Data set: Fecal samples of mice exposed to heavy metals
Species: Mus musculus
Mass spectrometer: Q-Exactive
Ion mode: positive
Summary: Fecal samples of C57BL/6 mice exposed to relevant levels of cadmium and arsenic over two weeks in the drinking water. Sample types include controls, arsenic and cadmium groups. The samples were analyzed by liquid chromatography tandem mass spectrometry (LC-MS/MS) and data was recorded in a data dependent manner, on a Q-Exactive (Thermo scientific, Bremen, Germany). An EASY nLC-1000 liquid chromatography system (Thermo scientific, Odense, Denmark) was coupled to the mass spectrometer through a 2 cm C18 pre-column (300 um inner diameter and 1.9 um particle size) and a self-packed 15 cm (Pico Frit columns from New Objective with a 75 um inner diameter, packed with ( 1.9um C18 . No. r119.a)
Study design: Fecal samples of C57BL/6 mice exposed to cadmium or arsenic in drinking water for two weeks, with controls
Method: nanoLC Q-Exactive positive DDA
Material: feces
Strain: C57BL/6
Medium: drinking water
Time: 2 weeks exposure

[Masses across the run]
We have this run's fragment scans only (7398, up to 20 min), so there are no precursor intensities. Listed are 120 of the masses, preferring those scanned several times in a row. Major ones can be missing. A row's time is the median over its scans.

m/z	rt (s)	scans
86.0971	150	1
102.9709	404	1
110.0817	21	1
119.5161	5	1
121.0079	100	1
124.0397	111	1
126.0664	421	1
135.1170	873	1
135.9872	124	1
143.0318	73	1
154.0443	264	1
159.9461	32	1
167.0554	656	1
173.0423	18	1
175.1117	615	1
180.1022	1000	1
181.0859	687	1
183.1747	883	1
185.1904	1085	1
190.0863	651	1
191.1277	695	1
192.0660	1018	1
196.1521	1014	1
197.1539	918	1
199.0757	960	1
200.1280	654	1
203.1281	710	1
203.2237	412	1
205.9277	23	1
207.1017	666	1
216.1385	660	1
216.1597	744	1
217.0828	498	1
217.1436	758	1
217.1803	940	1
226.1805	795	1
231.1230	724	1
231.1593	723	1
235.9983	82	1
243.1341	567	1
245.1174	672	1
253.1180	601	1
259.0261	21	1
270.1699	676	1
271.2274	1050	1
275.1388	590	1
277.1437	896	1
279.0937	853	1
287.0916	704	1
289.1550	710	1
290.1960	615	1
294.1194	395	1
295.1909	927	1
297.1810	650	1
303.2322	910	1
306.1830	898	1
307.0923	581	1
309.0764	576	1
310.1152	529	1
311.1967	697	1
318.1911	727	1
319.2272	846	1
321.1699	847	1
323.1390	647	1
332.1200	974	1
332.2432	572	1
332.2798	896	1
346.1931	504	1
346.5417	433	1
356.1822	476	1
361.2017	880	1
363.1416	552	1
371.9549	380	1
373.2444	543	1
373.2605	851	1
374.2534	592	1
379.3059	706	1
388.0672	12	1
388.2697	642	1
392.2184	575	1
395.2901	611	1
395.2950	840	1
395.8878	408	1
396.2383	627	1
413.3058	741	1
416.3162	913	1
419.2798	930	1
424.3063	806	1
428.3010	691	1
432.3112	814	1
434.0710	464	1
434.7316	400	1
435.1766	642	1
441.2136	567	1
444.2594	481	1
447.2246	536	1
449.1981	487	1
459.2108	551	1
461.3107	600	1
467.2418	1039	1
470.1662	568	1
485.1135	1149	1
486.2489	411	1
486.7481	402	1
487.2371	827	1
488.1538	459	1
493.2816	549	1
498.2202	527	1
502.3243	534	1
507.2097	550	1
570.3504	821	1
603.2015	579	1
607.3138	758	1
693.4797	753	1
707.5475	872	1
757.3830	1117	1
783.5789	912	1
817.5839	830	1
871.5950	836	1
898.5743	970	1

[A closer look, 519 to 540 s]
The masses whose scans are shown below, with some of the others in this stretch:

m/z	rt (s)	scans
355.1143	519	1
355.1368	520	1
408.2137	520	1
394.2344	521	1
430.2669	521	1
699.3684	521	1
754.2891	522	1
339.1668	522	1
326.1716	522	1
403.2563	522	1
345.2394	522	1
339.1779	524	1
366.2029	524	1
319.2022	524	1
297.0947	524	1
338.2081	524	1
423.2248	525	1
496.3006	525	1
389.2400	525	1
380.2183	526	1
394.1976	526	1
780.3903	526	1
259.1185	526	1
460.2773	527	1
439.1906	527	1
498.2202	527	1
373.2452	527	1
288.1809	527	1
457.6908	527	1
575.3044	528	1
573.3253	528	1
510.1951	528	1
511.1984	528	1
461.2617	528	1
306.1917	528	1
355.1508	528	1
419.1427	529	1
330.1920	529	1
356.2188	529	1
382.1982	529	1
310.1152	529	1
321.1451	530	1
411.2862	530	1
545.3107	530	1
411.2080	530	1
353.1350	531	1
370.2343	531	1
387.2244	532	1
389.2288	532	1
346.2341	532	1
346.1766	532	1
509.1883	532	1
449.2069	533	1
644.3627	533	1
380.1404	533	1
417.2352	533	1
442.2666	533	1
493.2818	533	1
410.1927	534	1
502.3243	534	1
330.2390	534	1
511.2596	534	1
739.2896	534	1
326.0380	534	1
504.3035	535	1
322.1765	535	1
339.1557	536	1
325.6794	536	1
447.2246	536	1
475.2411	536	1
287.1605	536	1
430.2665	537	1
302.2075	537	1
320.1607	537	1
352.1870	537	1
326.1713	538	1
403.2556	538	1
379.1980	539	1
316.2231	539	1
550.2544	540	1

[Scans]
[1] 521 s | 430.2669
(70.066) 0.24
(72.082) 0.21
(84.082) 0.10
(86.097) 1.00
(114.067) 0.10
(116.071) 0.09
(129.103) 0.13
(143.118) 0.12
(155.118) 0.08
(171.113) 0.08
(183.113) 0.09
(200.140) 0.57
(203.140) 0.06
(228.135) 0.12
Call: Likely formula C19H35N5O6 ([M+H]+, ion C19H36N5O6+).
Fragment ions: 70.066 C4H8N+; 72.082 C4H10N+; 84.082 C5H10N+; 86.097 C5H12N+; 114.067 C4H8N3O+; 116.071 C5H10NO2+; 129.103 C6H13N2O+; 143.118 C7H15N2O+; 155.118 C8H15N2O+; 171.113 C8H15N2O2+; 183.113 C9H15N2O2+; 200.140 C9H18N3O2+; 203.140 C9H19N2O3+; 228.135 C10H18N3O3+

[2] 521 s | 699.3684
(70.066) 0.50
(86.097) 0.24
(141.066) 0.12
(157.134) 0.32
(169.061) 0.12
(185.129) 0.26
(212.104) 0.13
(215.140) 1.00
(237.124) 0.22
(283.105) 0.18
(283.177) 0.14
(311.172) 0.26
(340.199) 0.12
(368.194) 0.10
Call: Likely formula C30H50N8O11 ([M+H]+, ion C30H51N8O11+). A better scan would help confirm this.
Fragment ions: 70.066 C4H8N+; 86.097 C5H12N+; 141.066 C6H9N2O2+; 157.134 C8H17N2O+; 169.061 C7H9N2O3+; 185.129 C9H17N2O2+; 212.104 C9H14N3O3+; 215.140 C10H19N2O3+; 237.124 C12H17N2O3+

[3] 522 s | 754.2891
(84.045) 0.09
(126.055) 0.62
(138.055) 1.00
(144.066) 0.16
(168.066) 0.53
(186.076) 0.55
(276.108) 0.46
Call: Tentatively CC(=O)NC1C(OC2C(CO)OC(O)C(NC(C)=O)C2OC(C)C(=O)O)OC(CO)C(OC2OC(CO)C(O)C(OC(C)C(=O)O)C2NC(C)=O)C1O or a related isomer (C30H49N3O20, [M+H-H2O]+).
Fragment ions: 84.045 C4H6NO+; 126.055 C6H8NO2+; 138.055 C7H8NO2+; 144.066 C6H10NO3+; 168.066 C8H10NO3+; 186.076 C8H12NO4+; 276.108 C11H18NO7+
Ranked candidates for C30H49N3O20 [M+H-H2O]+: CC(=O)NC1C(OC2C(CO)OC(O)C(NC(C)=O)C2OC(C)C(=O)O)OC(CO)C(OC2OC(CO)C(O)C(OC(C)C(=O)O)C2NC(C)=O)C1O, p=0.23; not listed, p=0.77

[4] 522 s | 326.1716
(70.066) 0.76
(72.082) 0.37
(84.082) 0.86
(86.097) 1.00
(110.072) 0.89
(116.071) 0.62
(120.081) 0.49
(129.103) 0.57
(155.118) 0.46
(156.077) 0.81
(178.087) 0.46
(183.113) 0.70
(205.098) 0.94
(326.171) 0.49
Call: Ion formula probably C15H24N3O5+.
Fragment ions: 70.066 C4H8N+; 72.082 C4H10N+; 84.082 C5H10N+; 86.097 C5H12N+; 110.072 C5H8N3+; 116.071 C5H10NO2+; 120.081 C8H10N+; 129.103 C6H13N2O+; 155.118 C8H15N2O+; 156.077 C6H10N3O2+; 178.087 C10H12NO2+; 183.113 C9H15N2O2+; 205.098 C11H13N2O2+; 326.171 C15H24N3O5+ (precursor)

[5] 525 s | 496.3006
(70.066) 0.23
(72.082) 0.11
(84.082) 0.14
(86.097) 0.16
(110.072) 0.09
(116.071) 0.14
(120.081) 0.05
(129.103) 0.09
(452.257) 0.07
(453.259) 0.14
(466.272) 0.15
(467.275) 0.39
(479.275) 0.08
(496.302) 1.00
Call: Precursor loses NH3 to 479.275. By mass alone: 120.081 C8H10N+, 116.071 C5H10NO2+, 110.072 C5H8N3+, 86.097 C5H12N+, 84.082 C5H10N+, 72.082 C4H10N+, 70.066 C4H8N+. Commonly read as 110.072 (histidine immonium), 86.097 (leucine or isoleucine immonium), 84.082 (lysine or pipecolate immonium), though other structures fit. No formula scored well. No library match.

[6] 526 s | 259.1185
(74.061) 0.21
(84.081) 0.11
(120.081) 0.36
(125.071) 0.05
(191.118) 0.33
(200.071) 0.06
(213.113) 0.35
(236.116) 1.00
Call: Precursor loses CH2O2 to 213.113. By mass alone: 120.081 C8H10N+, 84.081 C5H10N+, 74.061 C3H8NO+. Commonly read as 120.081 (phenylalanine immonium), though other structures fit. No formula scored well. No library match.

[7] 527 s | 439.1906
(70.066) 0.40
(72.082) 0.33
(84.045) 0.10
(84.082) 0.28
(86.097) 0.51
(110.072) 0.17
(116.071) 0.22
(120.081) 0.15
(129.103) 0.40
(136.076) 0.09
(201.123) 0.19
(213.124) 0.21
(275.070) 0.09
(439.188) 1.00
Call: By mass alone: 120.081 C8H10N+, 116.071 C5H10NO2+, 110.072 C5H8N3+, 86.097 C5H12N+, 84.082 C5H10N+, 84.045 C4H6NO+, 72.082 C4H10N+, 70.066 C4H8N+. Commonly read as 120.081 (phenylalanine immonium), 110.072 (histidine immonium), 84.082 (lysine or pipecolate immonium), though other structures fit. No formula scored well. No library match.

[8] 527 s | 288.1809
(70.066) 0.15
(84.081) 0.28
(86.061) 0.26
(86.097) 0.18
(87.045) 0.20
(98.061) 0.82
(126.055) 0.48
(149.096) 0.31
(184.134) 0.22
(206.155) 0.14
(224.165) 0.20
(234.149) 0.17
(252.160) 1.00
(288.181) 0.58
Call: Likely formula C14H25NO5 ([M+H]+, ion C14H26NO5+).
Fragment ions: 70.066 C4H8N+; 84.081 C5H10N+; 86.061 C4H8NO+; 86.097 C5H12N+; 87.045 C4H7O2+; 98.061 C5H8NO+; 126.055 C6H8NO2+; 149.096 C10H13O+; 184.134 C10H18NO2+; 206.155 C13H20NO+; 224.165 C13H22NO2+ loss of CH2O2 + H2O; 234.149 C14H20NO2+ loss of 3 H2O; 252.160 C14H22NO3+ loss of 2 H2O; 288.181 C14H26NO5+ (precursor)

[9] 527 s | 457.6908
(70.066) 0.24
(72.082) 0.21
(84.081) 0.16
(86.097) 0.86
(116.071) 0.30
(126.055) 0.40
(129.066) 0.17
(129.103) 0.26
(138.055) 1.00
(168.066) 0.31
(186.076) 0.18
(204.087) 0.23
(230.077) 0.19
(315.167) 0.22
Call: By mass alone: 129.066 C5H9N2O2+, 116.071 C5H10NO2+, 86.097 C5H12N+, 84.081 C5H10N+, 72.082 C4H10N+, 70.066 C4H8N+. Commonly read as 86.097 (leucine or isoleucine immonium), 84.081 (lysine or pipecolate immonium), 70.066 (proline immonium), though other structures fit. No formula scored well. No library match.

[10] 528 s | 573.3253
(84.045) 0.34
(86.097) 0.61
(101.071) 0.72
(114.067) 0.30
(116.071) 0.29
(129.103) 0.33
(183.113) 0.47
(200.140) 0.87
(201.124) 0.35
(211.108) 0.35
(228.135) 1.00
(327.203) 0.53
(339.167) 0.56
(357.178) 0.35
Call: Ion formula probably C25H45N6O9+.
Fragment ions: 84.045 C4H6NO+; 86.097 C5H12N+; 101.071 C4H9N2O+; 114.067 C4H8N3O+; 116.071 C5H10NO2+; 129.103 C6H13N2O+; 183.113 C9H15N2O2+; 200.140 C9H18N3O2+; 201.124 C9H17N2O3+; 211.108 C10H15N2O3+; 228.135 C10H18N3O3+; 357.178 C15H25N4O6+
Ranked candidates for C25H44N6O9 [M+H]+: CC(C)CC(N)C(=O)NC(CC(N)=O)C(=O)NC(C(=O)NC(CCC(=O)O)C(=O)NC(C(=O)O)C(C)C)C(C)C, p=0.21; CC(C)CC(N)C(=O)NC(C(=O)NC(C(=O)NC(CCC(N)=O)C(=O)NC(CC(=O)O)C(=O)O)C(C)C)C(C)C, p=0.05; not listed, p=0.74

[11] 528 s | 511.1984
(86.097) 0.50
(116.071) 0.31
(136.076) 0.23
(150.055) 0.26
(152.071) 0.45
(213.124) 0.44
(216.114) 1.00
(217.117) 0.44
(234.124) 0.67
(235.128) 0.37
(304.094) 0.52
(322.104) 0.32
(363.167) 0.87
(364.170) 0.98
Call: By mass alone: 116.071 C5H10NO2+, 86.097 C5H12N+. Commonly read as 86.097 (leucine or isoleucine immonium), though other structures fit. No formula scored well. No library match.

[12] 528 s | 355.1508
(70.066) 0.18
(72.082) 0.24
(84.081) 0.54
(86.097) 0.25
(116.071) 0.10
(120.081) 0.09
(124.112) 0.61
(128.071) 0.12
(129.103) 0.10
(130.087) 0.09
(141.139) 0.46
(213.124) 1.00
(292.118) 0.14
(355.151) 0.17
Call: Ion formula probably C16H23N2O7+. Another ion of the same compound would help confirm this.
Fragment ions: 70.066 C4H8N+; 72.082 C4H10N+; 84.081 C5H10N+; 86.097 C5H12N+; 116.071 C5H10NO2+; 120.081 C8H10N+; 124.112 C8H14N+; 128.071 C6H10NO2+; 129.103 C6H13N2O+; 130.087 C6H12NO2+; 141.139 C8H17N2+; 213.124 C10H17N2O3+; 292.118 C15H18NO5+ loss of CH5NO2; 355.151 C16H23N2O7+ (precursor)

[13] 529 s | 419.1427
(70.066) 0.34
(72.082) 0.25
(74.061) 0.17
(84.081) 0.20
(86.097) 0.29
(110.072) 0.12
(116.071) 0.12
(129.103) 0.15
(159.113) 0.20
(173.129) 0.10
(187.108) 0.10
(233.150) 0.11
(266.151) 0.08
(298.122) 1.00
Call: By mass alone: 116.071 C5H10NO2+, 110.072 C5H8N3+, 86.097 C5H12N+, 84.081 C5H10N+, 74.061 C3H8NO+, 72.082 C4H10N+, 70.066 C4H8N+. Commonly read as 86.097 (leucine or isoleucine immonium), 84.081 (lysine or pipecolate immonium), 70.066 (proline immonium), though other structures fit. Ranked ion formulas (unconfirmed): C16H27N4O5S2+ 0.13. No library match.

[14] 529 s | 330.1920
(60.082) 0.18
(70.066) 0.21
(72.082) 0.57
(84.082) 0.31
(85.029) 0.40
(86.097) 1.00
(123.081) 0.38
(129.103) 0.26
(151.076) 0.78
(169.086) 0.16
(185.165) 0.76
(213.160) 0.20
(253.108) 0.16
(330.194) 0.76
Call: Likely formula C16H27NO6 ([M+H]+, ion C16H28NO6+).
Fragment ions: 60.082 C3H10N+; 70.066 C4H8N+; 72.082 C4H10N+; 84.082 C5H10N+; 85.029 C4H5O2+; 86.097 C5H12N+; 123.081 C8H11O+; 151.076 C9H11O2+; 169.086 C9H13O3+; 253.108 C13H17O5+; 330.194 C16H28NO6+ (precursor)

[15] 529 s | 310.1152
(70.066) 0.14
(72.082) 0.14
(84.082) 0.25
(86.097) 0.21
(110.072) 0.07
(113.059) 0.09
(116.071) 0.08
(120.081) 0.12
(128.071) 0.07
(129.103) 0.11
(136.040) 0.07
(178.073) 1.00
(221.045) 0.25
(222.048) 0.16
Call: Likely formula C12H15N5O5 ([M+H]+, ion C12H16N5O5+).
Fragment ions: 70.066 C4H8N+; 72.082 C4H10N+; 84.082 C5H10N+; 86.097 C5H12N+; 110.072 C5H8N3+; 116.071 C5H10NO2+; 120.081 C8H10N+; 128.071 C6H10NO2+; 129.103 C6H13N2O+; 136.040 C7H6NO2+; 178.073 C7H8N5O+

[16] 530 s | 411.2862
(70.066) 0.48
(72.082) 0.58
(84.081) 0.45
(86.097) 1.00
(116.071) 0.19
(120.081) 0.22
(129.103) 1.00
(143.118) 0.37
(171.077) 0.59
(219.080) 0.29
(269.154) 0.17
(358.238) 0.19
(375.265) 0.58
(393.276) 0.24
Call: Ion formula probably C22H39N2O5+.
Fragment ions: 70.066 C4H8N+; 72.082 C4H10N+; 84.081 C5H10N+; 86.097 C5H12N+; 116.071 C5H10NO2+; 120.081 C8H10N+; 129.103 C6H13N2O+; 143.118 C7H15N2O+; 171.077 C7H11N2O3+; 358.238 C22H32NO3+ loss of 2 H2O + NH3; 375.265 C22H35N2O3+ loss of 2 H2O; 393.276 C22H37N2O4+ loss of H2O

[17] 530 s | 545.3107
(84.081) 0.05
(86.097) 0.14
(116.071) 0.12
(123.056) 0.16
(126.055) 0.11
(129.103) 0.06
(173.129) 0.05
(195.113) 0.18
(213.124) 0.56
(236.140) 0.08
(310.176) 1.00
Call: Ion formula probably C27H41N6O6+.
Fragment ions: 84.081 C5H10N+; 86.097 C5H12N+; 116.071 C5H10NO2+; 123.056 C6H7N2O+; 126.055 C6H8NO2+; 129.103 C6H13N2O+; 173.129 C8H17N2O2+; 195.113 C10H15N2O2+; 213.124 C10H17N2O3+; 236.140 C12H18N3O2+

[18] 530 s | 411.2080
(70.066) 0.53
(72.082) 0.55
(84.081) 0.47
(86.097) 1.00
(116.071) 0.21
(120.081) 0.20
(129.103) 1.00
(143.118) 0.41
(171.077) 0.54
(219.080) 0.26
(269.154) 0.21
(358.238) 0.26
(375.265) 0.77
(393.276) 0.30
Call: By mass alone: 171.077 C7H11N2O3+, 120.081 C8H10N+, 116.071 C5H10NO2+, 86.097 C5H12N+, 84.081 C5H10N+, 72.082 C4H10N+, 70.066 C4H8N+. Commonly read as 120.081 (phenylalanine immonium), 86.097 (leucine or isoleucine immonium), 84.081 (lysine or pipecolate immonium), though other structures fit. No formula scored well. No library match.

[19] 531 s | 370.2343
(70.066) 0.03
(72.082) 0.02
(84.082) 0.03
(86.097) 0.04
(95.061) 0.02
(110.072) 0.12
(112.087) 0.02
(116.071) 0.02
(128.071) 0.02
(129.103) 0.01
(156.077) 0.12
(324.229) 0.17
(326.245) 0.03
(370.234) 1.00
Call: Ion formula probably C18H32N3O5+. A better scan would help confirm this.
Fragment ions: 70.066 C4H8N+; 72.082 C4H10N+; 84.082 C5H10N+; 86.097 C5H12N+; 95.061 C5H7N2+; 110.072 C5H8N3+; 112.087 C5H10N3+; 116.071 C5H10NO2+; 128.071 C6H10NO2+; 129.103 C6H13N2O+; 156.077 C6H10N3O2+; 324.229 C17H30N3O3+ loss of CH2O2; 326.245 C17H32N3O3+ loss of CO2; 370.234 C18H32N3O5+ (precursor)

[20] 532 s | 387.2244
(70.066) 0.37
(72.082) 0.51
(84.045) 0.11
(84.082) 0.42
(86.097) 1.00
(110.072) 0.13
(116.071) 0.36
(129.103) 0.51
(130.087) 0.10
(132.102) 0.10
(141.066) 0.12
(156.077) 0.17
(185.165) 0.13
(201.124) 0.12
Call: By mass alone: 156.077 C6H10N3O2+, 141.066 C6H9N2O2+, 130.087 C6H12NO2+, 116.071 C5H10NO2+, 86.097 C5H12N+, 84.082 C5H10N+, 84.045 C4H6NO+, 72.082 C4H10N+, 70.066 C4H8N+. Commonly read as 86.097 (leucine or isoleucine immonium), 84.082 (lysine or pipecolate immonium), 70.066 (proline immonium), though other structures fit. Ranked ion formulas (unconfirmed): C17H31N4O6+ 0.39. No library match.

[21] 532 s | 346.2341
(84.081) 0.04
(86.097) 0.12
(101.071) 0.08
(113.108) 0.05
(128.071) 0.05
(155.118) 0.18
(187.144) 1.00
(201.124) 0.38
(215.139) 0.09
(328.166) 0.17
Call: Likely formula C16H31N3O5 ([M+H]+, ion C16H32N3O5+).
Fragment ions: 84.081 C5H10N+; 86.097 C5H12N+; 101.071 C4H9N2O+; 113.108 C6H13N2+; 128.071 C6H10NO2+; 155.118 C8H15N2O+; 187.144 C9H19N2O2+; 201.124 C9H17N2O3+; 215.139 C10H19N2O3+

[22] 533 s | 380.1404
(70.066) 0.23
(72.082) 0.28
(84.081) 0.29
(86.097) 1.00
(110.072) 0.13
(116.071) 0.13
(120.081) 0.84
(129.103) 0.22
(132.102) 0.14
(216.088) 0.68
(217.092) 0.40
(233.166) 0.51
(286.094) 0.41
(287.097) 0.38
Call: Ion formula probably C15H19N6O6+. The selected precursor is its M+1 isotope peak.

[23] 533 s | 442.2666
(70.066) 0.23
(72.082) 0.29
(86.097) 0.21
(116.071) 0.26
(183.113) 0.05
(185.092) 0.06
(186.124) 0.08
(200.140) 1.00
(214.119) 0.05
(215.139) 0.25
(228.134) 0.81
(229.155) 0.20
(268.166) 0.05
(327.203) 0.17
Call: Likely formula C20H35N5O6 ([M+H]+, ion C20H36N5O6+).
Fragment ions: 70.066 C4H8N+; 72.082 C4H10N+; 86.097 C5H12N+; 116.071 C5H10NO2+; 183.113 C9H15N2O2+; 185.092 C8H13N2O3+; 186.124 C8H16N3O2+; 200.140 C9H18N3O2+; 214.119 C9H16N3O3+; 215.139 C10H19N2O3+; 228.134 C10H18N3O3+; 229.155 C11H21N2O3+; 268.166 C13H22N3O3+; 327.203 C15H27N4O4+
Ranked candidates for C20H35N5O6 [M+H]+: CCC(C)C(NC(=O)C(N)CC(N)=O)C(=O)NC(C(=O)N1CCCC1C(=O)O)C(C)C (in silico), p=0.10; CC(C)CC(NC(=O)C(N)CC(N)=O)C(=O)NC(C(=O)N1CCCC1C(=O)O)C(C)C (in silico), p=0.03; not listed, p=0.87

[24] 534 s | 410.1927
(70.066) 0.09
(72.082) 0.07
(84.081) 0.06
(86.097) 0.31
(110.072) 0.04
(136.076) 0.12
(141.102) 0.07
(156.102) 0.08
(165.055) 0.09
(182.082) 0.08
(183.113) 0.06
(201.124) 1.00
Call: Tentatively Asp-Ile-Tyr, CCC(C)C(NC(=O)C(N)CC(=O)O)C(=O)NC(Cc1ccc(O)cc1)C(=O)O or a related isomer (C19H27N3O7, [M+H]+).
Fragment ions: 70.066 C4H8N+; 72.082 C4H10N+; 84.081 C5H10N+; 86.097 C5H12N+; 110.072 C5H8N3+; 136.076 C8H10NO+; 141.102 C7H13N2O+; 156.102 C8H14NO2+; 165.055 C9H9O3+; 182.082 C9H12NO3+; 183.113 C9H15N2O2+; 201.124 C9H17N2O3+
Ranked candidates for C19H27N3O7 [M+H]+: Asp-Ile-Tyr, CCC(C)C(NC(=O)C(N)CC(=O)O)C(=O)NC(Cc1ccc(O)cc1)C(=O)O, p=0.32; Asp-Leu-Tyr, CC(C)CC(NC(=O)C(N)CC(=O)O)C(=O)NC(Cc1ccc(O)cc1)C(=O)O, p=0.08; not listed, p=0.60

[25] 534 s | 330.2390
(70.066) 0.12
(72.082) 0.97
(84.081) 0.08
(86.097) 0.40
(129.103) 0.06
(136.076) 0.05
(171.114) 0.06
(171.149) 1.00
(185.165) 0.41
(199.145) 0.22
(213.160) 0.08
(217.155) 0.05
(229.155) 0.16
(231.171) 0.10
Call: Likely formula C16H31N3O4 ([M+H]+, ion C16H32N3O4+).
Fragment ions: 70.066 C4H8N+; 72.082 C4H10N+; 84.081 C5H10N+; 86.097 C5H12N+; 129.103 C6H13N2O+; 136.076 C8H10NO+; 171.114 C8H15N2O2+; 171.149 C9H19N2O+; 185.165 C10H21N2O+; 199.145 C10H19N2O2+; 213.160 C11H21N2O2+; 217.155 C10H21N2O3+; 229.155 C11H21N2O3+; 231.171 C11H23N2O3+ loss of C5H9NO
Ranked candidates for C16H31N3O4 [M+H]+: Val-Val-Leu, CC(C)CC(NC(=O)C(NC(=O)C(N)C(C)C)C(C)C)C(=O)O, p=0.29; Val-Val-Ile, CCC(C)C(NC(=O)C(NC(=O)C(N)C(C)C)C(C)C)C(=O)O, p=0.18; not listed, p=0.53

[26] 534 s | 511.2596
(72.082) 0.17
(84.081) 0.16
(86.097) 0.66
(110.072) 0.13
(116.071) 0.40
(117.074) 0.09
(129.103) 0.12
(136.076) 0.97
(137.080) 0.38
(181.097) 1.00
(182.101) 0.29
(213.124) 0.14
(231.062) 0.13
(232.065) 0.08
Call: By mass alone: 116.071 C5H10NO2+, 110.072 C5H8N3+, 86.097 C5H12N+, 84.081 C5H10N+, 72.082 C4H10N+. Commonly read as 86.097 (leucine or isoleucine immonium), 84.081 (lysine or pipecolate immonium), though other structures fit. No formula scored well. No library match.

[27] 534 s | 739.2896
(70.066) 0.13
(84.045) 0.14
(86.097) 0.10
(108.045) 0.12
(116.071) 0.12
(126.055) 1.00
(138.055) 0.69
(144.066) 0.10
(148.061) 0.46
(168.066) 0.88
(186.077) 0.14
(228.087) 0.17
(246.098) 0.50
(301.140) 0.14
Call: Ion formula C29H47N4O18+; adduct and structure open.
Fragment ions: 70.066 C4H8N+; 84.045 C4H6NO+; 86.097 C5H12N+; 108.045 C6H6NO+; 116.071 C5H10NO2+; 126.055 C6H8NO2+; 138.055 C7H8NO2+; 144.066 C6H10NO3+; 148.061 C5H10NO4+; 168.066 C8H10NO3+; 186.077 C8H12NO4+; 228.087 C10H14NO5+; 246.098 C10H16NO6+; 301.140 C13H21N2O6+

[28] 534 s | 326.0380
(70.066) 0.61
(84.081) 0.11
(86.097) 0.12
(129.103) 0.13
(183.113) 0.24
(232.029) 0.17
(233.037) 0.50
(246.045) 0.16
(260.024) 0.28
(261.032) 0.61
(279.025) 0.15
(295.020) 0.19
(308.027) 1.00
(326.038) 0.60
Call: [M+H]+ of C11H11N5O3S2, probably Urothion, CSc1c(C(O)CO)sc2nc3nc(N)[nH]c(=O)c3nc12. Class: Pteridines and derivatives.
Fragment ions: 70.066 C4H8N+; 232.029 C9H6N5OS+ loss of C2H6O2S; 233.037 C9H7N5OS+•; 246.045 C10H8N5OS+ loss of CH4O2S; 260.024 C10H6N5O2S+; 261.032 C10H7N5O2S+•; 279.025 C10H9N5OS2+•; 295.020 C10H9N5O2S2+•; 308.027 C11H10N5O2S2+ loss of H2O; 326.038 C11H12N5O3S2+ (precursor)
Ranked candidates for C11H11N5O3S2 [M+H]+: Urothion, CSc1c(C(O)CO)sc2nc3nc(N)[nH]c(=O)c3nc12, p=0.75; not listed, p=0.25

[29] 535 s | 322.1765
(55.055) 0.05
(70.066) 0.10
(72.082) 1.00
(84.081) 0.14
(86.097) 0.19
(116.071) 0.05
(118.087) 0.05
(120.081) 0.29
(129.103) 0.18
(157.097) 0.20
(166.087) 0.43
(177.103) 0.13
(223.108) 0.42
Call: Tentatively Val-Gly-Phe, CC(C)C(N)C(=O)NCC(=O)NC(Cc1ccccc1)C(=O)O or a related isomer (C16H23N3O4, [M+H]+).
Fragment ions: 55.055 C4H7+; 70.066 C4H8N+; 72.082 C4H10N+; 84.081 C5H10N+; 86.097 C5H12N+; 116.071 C5H10NO2+; 118.087 C5H12NO2+; 120.081 C8H10N+; 129.103 C6H13N2O+; 157.097 C7H13N2O2+; 166.087 C9H12NO2+; 177.103 C10H13N2O+; 223.108 C11H15N2O3+ loss of C5H9NO

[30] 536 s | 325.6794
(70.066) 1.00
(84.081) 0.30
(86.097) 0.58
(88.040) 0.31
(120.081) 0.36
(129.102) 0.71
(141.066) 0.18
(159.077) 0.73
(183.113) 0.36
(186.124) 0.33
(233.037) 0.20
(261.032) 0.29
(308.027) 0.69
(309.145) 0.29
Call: By mass alone: 120.081 C8H10N+, 88.040 C3H6NO2+, 86.097 C5H12N+, 84.081 C5H10N+, 70.066 C4H8N+. Commonly read as 120.081 (phenylalanine immonium), 86.097 (leucine or isoleucine immonium), 84.081 (lysine or pipecolate immonium), though other structures fit. No formula scored well. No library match.

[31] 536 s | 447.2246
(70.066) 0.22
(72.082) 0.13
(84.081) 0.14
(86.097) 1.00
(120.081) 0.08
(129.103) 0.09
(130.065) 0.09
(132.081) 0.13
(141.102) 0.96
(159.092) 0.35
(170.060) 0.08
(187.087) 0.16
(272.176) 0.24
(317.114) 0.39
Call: Tentatively CCC(C)C(N)C(=O)NC(Cc1c[nH]c2ccccc12)C(=O)NC(CCC(=O)O)C(=O)O or a related isomer (C22H30N4O6, [M+H]+).
Fragment ions: 70.066 C4H8N+; 72.082 C4H10N+; 84.081 C5H10N+; 86.097 C5H12N+; 120.081 C8H10N+; 129.103 C6H13N2O+; 130.065 C9H8N+; 132.081 C9H10N+; 141.102 C7H13N2O+; 159.092 C10H11N2+; 170.060 C11H8NO+; 187.087 C11H11N2O+; 272.176 C16H22N3O+; 317.114 C16H17N2O5+
Ranked candidates for C22H30N4O6 [M+H]+: CCC(C)C(N)C(=O)NC(Cc1c[nH]c2ccccc12)C(=O)NC(CCC(=O)O)C(=O)O, p=0.29; CC(C)CC(N)C(=O)NC(Cc1c[nH]c2ccccc12)C(=O)NC(CCC(=O)O)C(=O)O, p=0.05; not listed, p=0.66

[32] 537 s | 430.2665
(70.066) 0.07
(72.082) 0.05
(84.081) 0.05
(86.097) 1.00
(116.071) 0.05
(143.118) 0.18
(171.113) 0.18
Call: Ion formula probably C19H36N5O6+.
Fragment ions: 70.066 C4H8N+; 72.082 C4H10N+; 84.081 C5H10N+; 86.097 C5H12N+; 116.071 C5H10NO2+; 143.118 C7H15N2O+; 171.113 C8H15N2O2+

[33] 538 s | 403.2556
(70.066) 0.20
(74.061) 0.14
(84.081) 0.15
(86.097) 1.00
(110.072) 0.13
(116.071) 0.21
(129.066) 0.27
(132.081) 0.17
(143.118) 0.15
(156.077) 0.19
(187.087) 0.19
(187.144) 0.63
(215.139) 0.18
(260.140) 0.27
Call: Likely formula C18H34N4O6 ([M+H]+, ion C18H35N4O6+). A better scan would help confirm this.
Fragment ions: 70.066 C4H8N+; 74.061 C3H8NO+; 84.081 C5H10N+; 86.097 C5H12N+; 110.072 C5H8N3+; 116.071 C5H10NO2+; 129.066 C5H9N2O2+; 132.081 C9H10N+; 143.118 C7H15N2O+; 156.077 C6H10N3O2+; 187.087 C11H11N2O+; 187.144 C9H19N2O2+; 215.139 C10H19N2O3+

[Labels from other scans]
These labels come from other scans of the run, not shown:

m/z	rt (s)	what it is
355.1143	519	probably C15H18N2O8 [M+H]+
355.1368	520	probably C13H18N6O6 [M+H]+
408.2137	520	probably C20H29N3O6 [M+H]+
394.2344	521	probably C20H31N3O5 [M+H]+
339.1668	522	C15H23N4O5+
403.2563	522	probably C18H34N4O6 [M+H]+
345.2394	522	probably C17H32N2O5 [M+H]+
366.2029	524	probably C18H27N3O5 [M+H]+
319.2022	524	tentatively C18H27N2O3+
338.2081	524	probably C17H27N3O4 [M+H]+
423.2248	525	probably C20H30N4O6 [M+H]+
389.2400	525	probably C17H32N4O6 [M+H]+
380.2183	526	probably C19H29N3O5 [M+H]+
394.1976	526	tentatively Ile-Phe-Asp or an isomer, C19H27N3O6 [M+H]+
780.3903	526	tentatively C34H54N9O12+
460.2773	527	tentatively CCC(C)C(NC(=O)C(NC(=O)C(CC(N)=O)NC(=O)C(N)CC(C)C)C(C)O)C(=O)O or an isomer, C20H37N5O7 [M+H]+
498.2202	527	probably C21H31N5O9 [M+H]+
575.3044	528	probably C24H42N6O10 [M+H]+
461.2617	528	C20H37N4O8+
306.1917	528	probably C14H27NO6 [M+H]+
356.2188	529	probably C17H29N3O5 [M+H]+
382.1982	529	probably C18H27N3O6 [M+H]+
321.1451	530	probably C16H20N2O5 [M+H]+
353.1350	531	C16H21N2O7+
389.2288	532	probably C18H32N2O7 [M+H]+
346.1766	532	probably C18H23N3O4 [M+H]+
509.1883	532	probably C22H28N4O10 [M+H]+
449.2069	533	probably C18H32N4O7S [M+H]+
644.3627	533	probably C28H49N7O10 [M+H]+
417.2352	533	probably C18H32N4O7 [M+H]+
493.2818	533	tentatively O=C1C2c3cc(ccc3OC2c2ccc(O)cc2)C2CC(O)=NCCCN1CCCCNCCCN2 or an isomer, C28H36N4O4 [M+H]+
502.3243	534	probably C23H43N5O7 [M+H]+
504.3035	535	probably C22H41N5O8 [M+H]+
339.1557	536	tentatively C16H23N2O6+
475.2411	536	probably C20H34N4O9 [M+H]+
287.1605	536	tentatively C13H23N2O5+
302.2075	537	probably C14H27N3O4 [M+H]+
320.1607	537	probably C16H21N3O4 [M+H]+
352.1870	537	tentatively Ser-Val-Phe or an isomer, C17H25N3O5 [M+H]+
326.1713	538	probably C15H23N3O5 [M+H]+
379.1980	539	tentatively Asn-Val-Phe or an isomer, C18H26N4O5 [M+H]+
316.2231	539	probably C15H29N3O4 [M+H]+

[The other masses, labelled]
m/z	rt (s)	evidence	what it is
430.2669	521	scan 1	probably C19H35N5O6 [M+H]+
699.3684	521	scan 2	probably C30H50N8O11 [M+H]+
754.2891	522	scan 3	tentatively CC(=O)NC1C(OC2C(CO)OC(O)C(NC(C)=O)C2OC(C)C(=O)O)OC(CO)C(OC2OC(CO)C(O)C(OC(C)C(=O)O)C2NC(C)=O)C1O or an isomer, C30H49N3O20 [M+H-H2O]+
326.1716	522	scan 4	tentatively C15H24N3O5+
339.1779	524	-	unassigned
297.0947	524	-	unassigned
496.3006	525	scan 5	unassigned
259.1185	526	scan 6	unassigned
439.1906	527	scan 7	unassigned
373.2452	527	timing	probably [M+NH4]+ of the molecule that gives 356.2188 (C17H29N3O5)
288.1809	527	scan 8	probably C14H25NO5 [M+H]+
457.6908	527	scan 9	unassigned
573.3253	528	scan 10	tentatively C25H45N6O9+
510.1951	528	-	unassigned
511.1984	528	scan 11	unassigned
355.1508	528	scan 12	tentatively C16H23N2O7+
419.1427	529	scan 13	unassigned
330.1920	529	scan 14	probably C16H27NO6 [M+H]+
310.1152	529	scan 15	probably C12H15N5O5 [M+H]+
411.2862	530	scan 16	tentatively C22H39N2O5+
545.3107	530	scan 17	tentatively C27H41N6O6+
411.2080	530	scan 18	unassigned
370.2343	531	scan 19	tentatively C18H32N3O5+
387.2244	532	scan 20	unassigned
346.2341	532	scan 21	probably C16H31N3O5 [M+H]+
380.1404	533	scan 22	perhaps an isotope peak of C15H19N6O6+
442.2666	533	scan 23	probably C20H35N5O6 [M+H]+
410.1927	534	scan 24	tentatively Asp-Ile-Tyr or an isomer, C19H27N3O7 [M+H]+
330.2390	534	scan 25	probably C16H31N3O4 [M+H]+
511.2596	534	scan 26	unassigned
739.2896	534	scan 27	C29H47N4O18+
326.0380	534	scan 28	likely Urothion, C11H11N5O3S2 [M+H]+
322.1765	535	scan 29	tentatively Val-Gly-Phe or an isomer, C16H23N3O4 [M+H]+
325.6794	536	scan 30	unassigned
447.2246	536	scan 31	tentatively CCC(C)C(N)C(=O)NC(Cc1c[nH]c2ccccc12)C(=O)NC(CCC(=O)O)C(=O)O or an isomer, C22H30N4O6 [M+H]+
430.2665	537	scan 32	tentatively C19H36N5O6+
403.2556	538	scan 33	probably C18H34N4O6 [M+H]+
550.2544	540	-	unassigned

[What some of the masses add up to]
- At 529 s, 2 masses probably come from one molecule, C17H29N3O5: 356.2188 [M+H]+ and 373.2452 [M+NH4]+.